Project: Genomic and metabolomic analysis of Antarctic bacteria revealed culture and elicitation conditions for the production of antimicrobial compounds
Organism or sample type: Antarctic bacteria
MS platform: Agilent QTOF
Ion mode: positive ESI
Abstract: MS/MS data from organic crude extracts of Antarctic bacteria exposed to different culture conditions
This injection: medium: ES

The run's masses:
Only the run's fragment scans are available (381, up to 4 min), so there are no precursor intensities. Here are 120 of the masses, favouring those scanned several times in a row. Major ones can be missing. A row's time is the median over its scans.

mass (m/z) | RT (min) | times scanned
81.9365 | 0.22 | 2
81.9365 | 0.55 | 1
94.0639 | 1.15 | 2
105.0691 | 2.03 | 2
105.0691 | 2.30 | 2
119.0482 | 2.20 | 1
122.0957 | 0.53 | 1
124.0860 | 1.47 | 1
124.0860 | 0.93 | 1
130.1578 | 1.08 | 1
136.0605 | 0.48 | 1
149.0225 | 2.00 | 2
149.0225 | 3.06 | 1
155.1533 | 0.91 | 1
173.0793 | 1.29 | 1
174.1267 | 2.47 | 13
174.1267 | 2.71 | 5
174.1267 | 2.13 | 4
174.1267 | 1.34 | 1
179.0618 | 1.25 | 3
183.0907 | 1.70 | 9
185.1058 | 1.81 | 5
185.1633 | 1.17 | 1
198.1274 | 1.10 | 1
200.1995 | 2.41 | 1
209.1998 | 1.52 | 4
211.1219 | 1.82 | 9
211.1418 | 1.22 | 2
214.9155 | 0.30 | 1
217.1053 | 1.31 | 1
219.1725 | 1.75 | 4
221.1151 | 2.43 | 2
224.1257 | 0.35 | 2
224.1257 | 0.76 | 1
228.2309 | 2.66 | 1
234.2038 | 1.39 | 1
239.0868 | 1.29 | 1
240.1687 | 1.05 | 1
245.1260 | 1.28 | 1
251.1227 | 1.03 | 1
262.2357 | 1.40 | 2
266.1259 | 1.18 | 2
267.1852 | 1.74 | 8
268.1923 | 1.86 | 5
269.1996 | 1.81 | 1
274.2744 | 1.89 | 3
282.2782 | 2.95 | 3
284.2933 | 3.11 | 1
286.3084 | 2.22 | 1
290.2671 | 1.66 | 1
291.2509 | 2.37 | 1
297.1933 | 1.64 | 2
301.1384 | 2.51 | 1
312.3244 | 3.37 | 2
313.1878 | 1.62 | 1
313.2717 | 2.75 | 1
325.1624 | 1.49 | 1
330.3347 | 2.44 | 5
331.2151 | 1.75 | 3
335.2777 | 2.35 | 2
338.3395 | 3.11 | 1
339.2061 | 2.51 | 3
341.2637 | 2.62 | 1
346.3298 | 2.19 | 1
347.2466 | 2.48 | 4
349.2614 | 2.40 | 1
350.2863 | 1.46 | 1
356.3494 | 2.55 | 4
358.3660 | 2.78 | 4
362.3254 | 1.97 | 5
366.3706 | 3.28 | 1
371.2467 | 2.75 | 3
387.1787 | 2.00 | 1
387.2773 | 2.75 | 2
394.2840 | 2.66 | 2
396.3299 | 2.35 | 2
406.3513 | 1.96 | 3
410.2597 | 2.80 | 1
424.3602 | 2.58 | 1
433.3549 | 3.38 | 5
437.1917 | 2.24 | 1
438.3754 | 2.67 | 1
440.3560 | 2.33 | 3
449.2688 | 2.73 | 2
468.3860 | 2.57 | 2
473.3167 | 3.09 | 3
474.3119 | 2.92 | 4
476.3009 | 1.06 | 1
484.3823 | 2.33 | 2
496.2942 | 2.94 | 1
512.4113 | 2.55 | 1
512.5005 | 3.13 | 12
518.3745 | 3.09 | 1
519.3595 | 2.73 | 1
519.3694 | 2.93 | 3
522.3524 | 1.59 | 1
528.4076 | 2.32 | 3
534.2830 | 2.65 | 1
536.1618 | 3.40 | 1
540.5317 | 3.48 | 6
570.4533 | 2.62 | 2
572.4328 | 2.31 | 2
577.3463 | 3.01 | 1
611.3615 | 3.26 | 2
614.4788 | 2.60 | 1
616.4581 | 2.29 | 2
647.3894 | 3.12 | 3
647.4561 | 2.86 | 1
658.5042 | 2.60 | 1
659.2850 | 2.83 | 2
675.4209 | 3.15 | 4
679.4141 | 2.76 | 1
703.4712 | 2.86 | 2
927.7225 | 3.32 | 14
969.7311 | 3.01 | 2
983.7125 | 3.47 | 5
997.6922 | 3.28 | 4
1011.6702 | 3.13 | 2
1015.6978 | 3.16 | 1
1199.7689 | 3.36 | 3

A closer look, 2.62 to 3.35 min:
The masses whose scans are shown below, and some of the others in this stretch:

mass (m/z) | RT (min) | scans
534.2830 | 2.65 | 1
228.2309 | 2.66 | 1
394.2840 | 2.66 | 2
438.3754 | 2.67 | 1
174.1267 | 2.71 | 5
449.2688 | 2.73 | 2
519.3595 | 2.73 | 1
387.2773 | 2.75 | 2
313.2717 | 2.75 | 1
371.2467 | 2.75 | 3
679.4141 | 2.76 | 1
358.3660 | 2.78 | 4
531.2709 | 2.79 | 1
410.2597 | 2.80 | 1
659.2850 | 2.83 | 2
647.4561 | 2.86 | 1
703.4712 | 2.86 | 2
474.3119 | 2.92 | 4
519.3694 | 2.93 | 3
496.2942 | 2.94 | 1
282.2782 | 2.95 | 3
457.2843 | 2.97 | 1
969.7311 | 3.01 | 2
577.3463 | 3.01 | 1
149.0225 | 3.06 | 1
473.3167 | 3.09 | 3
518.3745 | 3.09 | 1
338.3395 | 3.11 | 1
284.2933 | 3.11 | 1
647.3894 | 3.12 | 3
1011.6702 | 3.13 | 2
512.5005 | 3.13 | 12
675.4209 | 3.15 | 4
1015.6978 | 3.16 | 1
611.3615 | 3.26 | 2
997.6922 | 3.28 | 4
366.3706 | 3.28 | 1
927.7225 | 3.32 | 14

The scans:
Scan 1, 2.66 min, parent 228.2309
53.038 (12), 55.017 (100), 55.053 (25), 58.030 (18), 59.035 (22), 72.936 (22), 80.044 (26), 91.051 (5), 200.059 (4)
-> C14H30NO+; most likely C14H29NO as [M+H]+. No structure assigned. This scan alone may not settle the call.

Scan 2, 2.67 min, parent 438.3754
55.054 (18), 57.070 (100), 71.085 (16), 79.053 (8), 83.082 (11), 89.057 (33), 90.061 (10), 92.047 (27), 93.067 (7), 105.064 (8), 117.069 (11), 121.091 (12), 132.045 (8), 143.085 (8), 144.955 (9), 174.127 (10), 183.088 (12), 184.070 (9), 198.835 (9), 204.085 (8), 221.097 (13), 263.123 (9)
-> C23H52NO6+; most likely C23H48O6 as [M+NH4]+. No structure assigned. Likely class: Organooxygen compounds. This scan alone may not settle the call.
Candidates for C23H48O6 [M+NH4]+, with the chance of each: 2-[2-[2-[2-(2-tridecoxyethoxy)ethoxy]ethoxy]ethoxy]ethanol, CCCCCCCCCCCCCOCCOCCOCCOCCOCCO, p=21% | none of these, p=79%

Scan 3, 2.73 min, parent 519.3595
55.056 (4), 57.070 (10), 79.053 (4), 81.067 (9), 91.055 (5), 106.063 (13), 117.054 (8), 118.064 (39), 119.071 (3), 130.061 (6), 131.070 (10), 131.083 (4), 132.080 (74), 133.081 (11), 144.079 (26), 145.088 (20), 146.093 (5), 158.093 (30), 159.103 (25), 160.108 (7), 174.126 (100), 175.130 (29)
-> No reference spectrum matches. No confident formula. Low-mass fragments fit 117.054 C5H9O3+, 91.055 C7H7+, 57.070 C4H9+.

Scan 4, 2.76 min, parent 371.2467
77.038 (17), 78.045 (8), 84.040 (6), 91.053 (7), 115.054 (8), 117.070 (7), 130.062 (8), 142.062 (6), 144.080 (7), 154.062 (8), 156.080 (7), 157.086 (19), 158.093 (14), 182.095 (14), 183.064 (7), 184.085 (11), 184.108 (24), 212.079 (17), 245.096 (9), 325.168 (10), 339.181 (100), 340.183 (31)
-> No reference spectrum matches. No confident formula. Low-mass fragments fit 156.080 C11H10N+, 117.070 C9H9+, 115.054 C9H7+.

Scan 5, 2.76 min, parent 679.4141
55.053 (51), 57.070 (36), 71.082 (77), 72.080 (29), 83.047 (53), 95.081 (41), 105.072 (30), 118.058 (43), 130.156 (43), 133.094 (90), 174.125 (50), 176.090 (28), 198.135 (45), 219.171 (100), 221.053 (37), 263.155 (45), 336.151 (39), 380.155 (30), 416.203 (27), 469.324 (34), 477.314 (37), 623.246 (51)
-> The ion is C39H60NaO8+. This ion alone may not settle the call. Much of the strong signal is not assigned to this ion.

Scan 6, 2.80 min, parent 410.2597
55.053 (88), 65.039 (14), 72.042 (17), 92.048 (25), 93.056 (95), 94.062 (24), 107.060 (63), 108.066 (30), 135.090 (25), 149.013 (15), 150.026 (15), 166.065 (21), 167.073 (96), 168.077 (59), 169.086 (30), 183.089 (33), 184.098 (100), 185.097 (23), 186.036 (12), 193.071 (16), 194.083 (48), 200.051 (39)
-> Tentative composition C25H36N3S+.

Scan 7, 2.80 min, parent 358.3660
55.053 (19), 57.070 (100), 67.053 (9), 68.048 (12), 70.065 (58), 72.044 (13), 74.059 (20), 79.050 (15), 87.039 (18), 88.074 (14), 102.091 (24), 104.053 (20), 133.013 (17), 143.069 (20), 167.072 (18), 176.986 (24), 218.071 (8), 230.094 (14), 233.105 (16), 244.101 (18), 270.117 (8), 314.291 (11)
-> C22H48NO2+; most likely C22H47NO2 as [M+H]+. No structure assigned.

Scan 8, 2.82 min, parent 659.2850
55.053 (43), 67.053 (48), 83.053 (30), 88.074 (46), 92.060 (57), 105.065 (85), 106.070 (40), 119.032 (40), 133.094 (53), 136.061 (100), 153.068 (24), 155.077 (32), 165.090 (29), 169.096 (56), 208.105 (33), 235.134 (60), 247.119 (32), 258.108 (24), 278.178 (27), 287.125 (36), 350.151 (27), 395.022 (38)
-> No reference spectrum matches. No confident formula. Low-mass fragments fit 88.074 C4H10NO+, 55.053 C4H7+.

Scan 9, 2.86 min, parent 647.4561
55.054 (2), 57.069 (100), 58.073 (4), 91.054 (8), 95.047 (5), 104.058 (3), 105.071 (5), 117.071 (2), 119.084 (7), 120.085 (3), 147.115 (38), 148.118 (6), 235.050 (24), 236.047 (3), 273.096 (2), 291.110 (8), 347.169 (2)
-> Assigned product ions: 235.050 C12H12O3P+, 147.115 C11H15+, 57.069 C4H9+. [M+H]+ of C42H63O3P; best candidate, uncertain: Irgafos 168, CC(C)(C)c1ccc(OP(Oc2ccc(C(C)(C)C)cc2C(C)(C)C)Oc2ccc(C(C)(C)C)cc2C(C)(C)C)c(C(C)(C)C)c1. Likely class: Benzene and substituted derivatives.
Candidates for C42H63O3P [M+H]+, with the chance of each: Irgafos 168, CC(C)(C)c1ccc(OP(Oc2ccc(C(C)(C)C)cc2C(C)(C)C)Oc2ccc(C(C)(C)C)cc2C(C)(C)C)c(C(C)(C)C)c1, p=53% | none of these, p=47%

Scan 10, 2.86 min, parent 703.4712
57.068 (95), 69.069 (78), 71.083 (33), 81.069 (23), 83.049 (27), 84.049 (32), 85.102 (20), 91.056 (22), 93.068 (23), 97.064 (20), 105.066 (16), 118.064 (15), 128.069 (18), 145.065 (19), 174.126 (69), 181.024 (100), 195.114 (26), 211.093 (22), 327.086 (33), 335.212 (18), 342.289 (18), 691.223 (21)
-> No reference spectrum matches. No confident formula. Low-mass fragments fit 85.102 C6H13+, 69.069 C5H9+.

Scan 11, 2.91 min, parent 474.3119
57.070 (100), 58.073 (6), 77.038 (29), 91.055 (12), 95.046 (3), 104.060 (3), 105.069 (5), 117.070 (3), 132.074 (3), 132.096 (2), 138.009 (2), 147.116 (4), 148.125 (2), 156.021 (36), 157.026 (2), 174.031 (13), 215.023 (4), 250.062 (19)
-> Tentative composition C28H45NO3P+. Likely class: Benzene and substituted derivatives.
Candidates for C28H44NO3P [M+H]+, with the chance of each: CC(C)(C)c1ccc(OP(N)(=O)Oc2ccc(C(C)(C)C)cc2C(C)(C)C)c(C(C)(C)C)c1 (in silico), p=15% | none of these, p=85%

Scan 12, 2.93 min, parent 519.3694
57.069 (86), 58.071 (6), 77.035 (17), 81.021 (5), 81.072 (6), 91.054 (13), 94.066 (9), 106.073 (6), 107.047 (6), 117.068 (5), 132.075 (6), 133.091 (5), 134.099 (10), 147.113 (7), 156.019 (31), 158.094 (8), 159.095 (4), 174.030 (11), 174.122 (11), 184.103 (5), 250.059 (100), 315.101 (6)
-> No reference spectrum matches. No confident formula. Low-mass fragments fit 94.066 C6H8N+, 91.054 C7H7+, 57.069 C4H9+.

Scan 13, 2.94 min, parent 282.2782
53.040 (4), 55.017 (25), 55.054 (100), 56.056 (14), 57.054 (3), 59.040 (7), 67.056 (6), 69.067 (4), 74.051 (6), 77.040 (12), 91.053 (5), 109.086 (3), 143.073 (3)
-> Tentative composition C18H36NO+. This scan alone may not settle the call.

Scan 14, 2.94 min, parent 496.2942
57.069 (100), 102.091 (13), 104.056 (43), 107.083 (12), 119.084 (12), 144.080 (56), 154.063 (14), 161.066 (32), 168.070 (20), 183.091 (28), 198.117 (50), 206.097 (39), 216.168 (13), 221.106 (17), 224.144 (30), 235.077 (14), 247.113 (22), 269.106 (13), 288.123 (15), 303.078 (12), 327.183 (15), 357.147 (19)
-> Tentative composition C28H44NNaO3P+. This ion alone may not settle the call.

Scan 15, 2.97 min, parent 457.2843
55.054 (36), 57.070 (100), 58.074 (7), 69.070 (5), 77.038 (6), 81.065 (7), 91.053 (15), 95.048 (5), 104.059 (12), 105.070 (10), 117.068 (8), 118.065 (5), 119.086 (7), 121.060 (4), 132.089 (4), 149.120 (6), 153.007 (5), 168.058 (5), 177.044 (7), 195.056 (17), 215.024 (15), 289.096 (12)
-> Fragments: 57.070 C4H9+, 55.054 C4H7+. C28H42O3P+; most likely C28H41O3P as [M+H]+. No structure assigned. Likely class: Benzene and substituted derivatives.

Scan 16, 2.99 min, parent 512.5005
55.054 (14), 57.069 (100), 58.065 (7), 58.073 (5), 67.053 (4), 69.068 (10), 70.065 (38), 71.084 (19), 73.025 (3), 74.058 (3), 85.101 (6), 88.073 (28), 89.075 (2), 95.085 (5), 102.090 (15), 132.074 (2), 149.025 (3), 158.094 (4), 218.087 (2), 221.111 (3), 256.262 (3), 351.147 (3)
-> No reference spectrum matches. Formula candidates: C32H66NO3+, score 0.73. Low-mass fragments fit 71.084 C5H11+, 70.065 C4H8N+, 69.068 C5H9+, 57.069 C4H9+, 55.054 C4H7+.

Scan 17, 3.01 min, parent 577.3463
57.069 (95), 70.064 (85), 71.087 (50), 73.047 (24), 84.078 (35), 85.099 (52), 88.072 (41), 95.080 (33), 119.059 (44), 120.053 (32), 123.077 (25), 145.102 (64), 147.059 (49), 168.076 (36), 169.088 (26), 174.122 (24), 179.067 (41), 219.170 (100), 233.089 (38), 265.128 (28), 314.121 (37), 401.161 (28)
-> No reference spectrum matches. No confident formula. Low-mass fragments fit 71.087 C5H11+, 70.064 C4H8N+, 57.069 C4H9+.

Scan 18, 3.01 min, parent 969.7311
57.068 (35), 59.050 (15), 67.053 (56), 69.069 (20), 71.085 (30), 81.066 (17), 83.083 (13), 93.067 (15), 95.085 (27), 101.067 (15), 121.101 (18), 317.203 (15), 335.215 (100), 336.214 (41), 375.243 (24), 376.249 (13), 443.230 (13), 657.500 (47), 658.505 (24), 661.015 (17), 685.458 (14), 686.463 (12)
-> Tentative composition C57H102NaO10+.

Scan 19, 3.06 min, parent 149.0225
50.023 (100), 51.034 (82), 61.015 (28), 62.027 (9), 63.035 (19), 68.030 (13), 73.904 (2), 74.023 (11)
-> Tentative composition C8H5O3+. This scan alone may not settle the call. Much of the strong signal is not assigned to this ion.

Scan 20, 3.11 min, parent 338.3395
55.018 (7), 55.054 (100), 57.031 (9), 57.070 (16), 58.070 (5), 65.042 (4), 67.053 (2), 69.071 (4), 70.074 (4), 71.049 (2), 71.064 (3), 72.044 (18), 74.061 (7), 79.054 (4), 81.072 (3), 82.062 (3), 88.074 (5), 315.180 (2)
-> Tentatively the lipid FA 22:1 amide (C22H43NO, [M+H]+).

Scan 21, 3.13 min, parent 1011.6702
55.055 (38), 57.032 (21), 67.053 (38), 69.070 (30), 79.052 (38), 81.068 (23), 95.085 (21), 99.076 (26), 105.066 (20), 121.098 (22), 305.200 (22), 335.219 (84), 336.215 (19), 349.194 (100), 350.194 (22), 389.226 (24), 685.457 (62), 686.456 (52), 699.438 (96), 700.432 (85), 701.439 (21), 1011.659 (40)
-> Assigned product ions: 685.457 C39H66NaO8+, 69.070 C5H9+, 67.053 C5H7+, 55.055 C4H7+. Tentative composition C57H96NaO13+.

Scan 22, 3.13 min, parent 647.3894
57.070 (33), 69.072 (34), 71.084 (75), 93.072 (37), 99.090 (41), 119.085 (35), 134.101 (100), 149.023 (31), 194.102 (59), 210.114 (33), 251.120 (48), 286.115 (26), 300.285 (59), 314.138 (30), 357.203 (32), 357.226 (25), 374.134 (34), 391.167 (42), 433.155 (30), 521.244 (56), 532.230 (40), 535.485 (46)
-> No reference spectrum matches. No confident formula. Low-mass fragments fit 99.090 C5H11N2+, 57.070 C4H9+.

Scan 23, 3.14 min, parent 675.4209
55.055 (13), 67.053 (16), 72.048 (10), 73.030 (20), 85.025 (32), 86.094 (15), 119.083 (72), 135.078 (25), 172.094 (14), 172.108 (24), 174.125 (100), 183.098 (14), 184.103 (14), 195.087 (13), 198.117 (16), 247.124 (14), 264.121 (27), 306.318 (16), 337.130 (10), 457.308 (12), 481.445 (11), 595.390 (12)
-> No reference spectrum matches. No confident formula. Low-mass fragments fit 73.030 C3H5O2+, 55.055 C4H7+.

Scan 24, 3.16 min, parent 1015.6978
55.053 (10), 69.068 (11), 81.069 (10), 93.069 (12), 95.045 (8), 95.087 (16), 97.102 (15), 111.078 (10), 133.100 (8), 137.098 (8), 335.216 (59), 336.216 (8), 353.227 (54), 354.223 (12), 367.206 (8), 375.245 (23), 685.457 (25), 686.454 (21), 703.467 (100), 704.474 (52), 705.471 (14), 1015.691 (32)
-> Fragments: 685.457 C39H66NaO8+, 335.216 C18H32NaO4+, 97.102 C7H13+, 93.069 C7H9+. Tentative composition C57H100NaO13+.

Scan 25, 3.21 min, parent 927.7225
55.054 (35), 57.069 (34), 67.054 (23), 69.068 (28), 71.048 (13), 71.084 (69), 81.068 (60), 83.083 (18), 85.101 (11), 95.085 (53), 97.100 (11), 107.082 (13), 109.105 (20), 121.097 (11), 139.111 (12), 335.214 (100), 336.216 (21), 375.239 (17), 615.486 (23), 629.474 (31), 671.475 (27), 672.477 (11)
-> Tentative composition C55H100NaO9+.

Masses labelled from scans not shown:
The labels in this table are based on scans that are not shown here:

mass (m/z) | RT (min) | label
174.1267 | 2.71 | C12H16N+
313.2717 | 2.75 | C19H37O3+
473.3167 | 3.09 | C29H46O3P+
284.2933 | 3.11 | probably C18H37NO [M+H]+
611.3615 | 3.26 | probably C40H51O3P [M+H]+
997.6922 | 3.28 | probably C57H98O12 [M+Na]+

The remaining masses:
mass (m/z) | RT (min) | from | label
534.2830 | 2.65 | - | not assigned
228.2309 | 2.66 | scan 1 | probably C14H29NO [M+H]+
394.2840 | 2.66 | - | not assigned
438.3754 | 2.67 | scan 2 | probably C23H48O6 [M+NH4]+
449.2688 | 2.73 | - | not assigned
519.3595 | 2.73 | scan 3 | not assigned
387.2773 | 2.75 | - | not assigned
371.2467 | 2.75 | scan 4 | not assigned
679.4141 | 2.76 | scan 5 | probably C39H60NaO8+ (the spectrum may be mixed)
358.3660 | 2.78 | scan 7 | probably C22H47NO2 [M+H]+
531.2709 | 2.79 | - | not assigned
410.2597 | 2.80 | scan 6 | tentatively C25H36N3S+
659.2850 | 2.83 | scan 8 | not assigned
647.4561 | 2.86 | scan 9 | tentatively Irgafos 168, C42H63O3P [M+H]+, usually a lab contaminant
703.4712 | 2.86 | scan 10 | not assigned
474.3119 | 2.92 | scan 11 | tentatively C28H45NO3P+
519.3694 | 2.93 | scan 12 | not assigned
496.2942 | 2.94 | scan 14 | tentatively C28H44NNaO3P+
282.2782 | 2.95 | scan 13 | tentatively C18H36NO+
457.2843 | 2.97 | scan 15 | probably C28H41O3P [M+H]+
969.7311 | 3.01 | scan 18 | tentatively C57H102NaO10+
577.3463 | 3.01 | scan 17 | not assigned
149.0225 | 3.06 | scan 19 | tentatively C8H5O3+ (the spectrum may be mixed)
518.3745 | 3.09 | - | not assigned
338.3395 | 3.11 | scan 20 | tentatively FA 22:1 amide, C22H43NO [M+H]+, usually a lab contaminant
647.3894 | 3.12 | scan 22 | not assigned
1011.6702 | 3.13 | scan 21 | tentatively C57H96NaO13+
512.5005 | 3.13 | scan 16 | not assigned
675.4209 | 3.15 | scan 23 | not assigned
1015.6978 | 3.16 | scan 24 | tentatively C57H100NaO13+
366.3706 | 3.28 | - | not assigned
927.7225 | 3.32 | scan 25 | tentatively C55H100NaO9+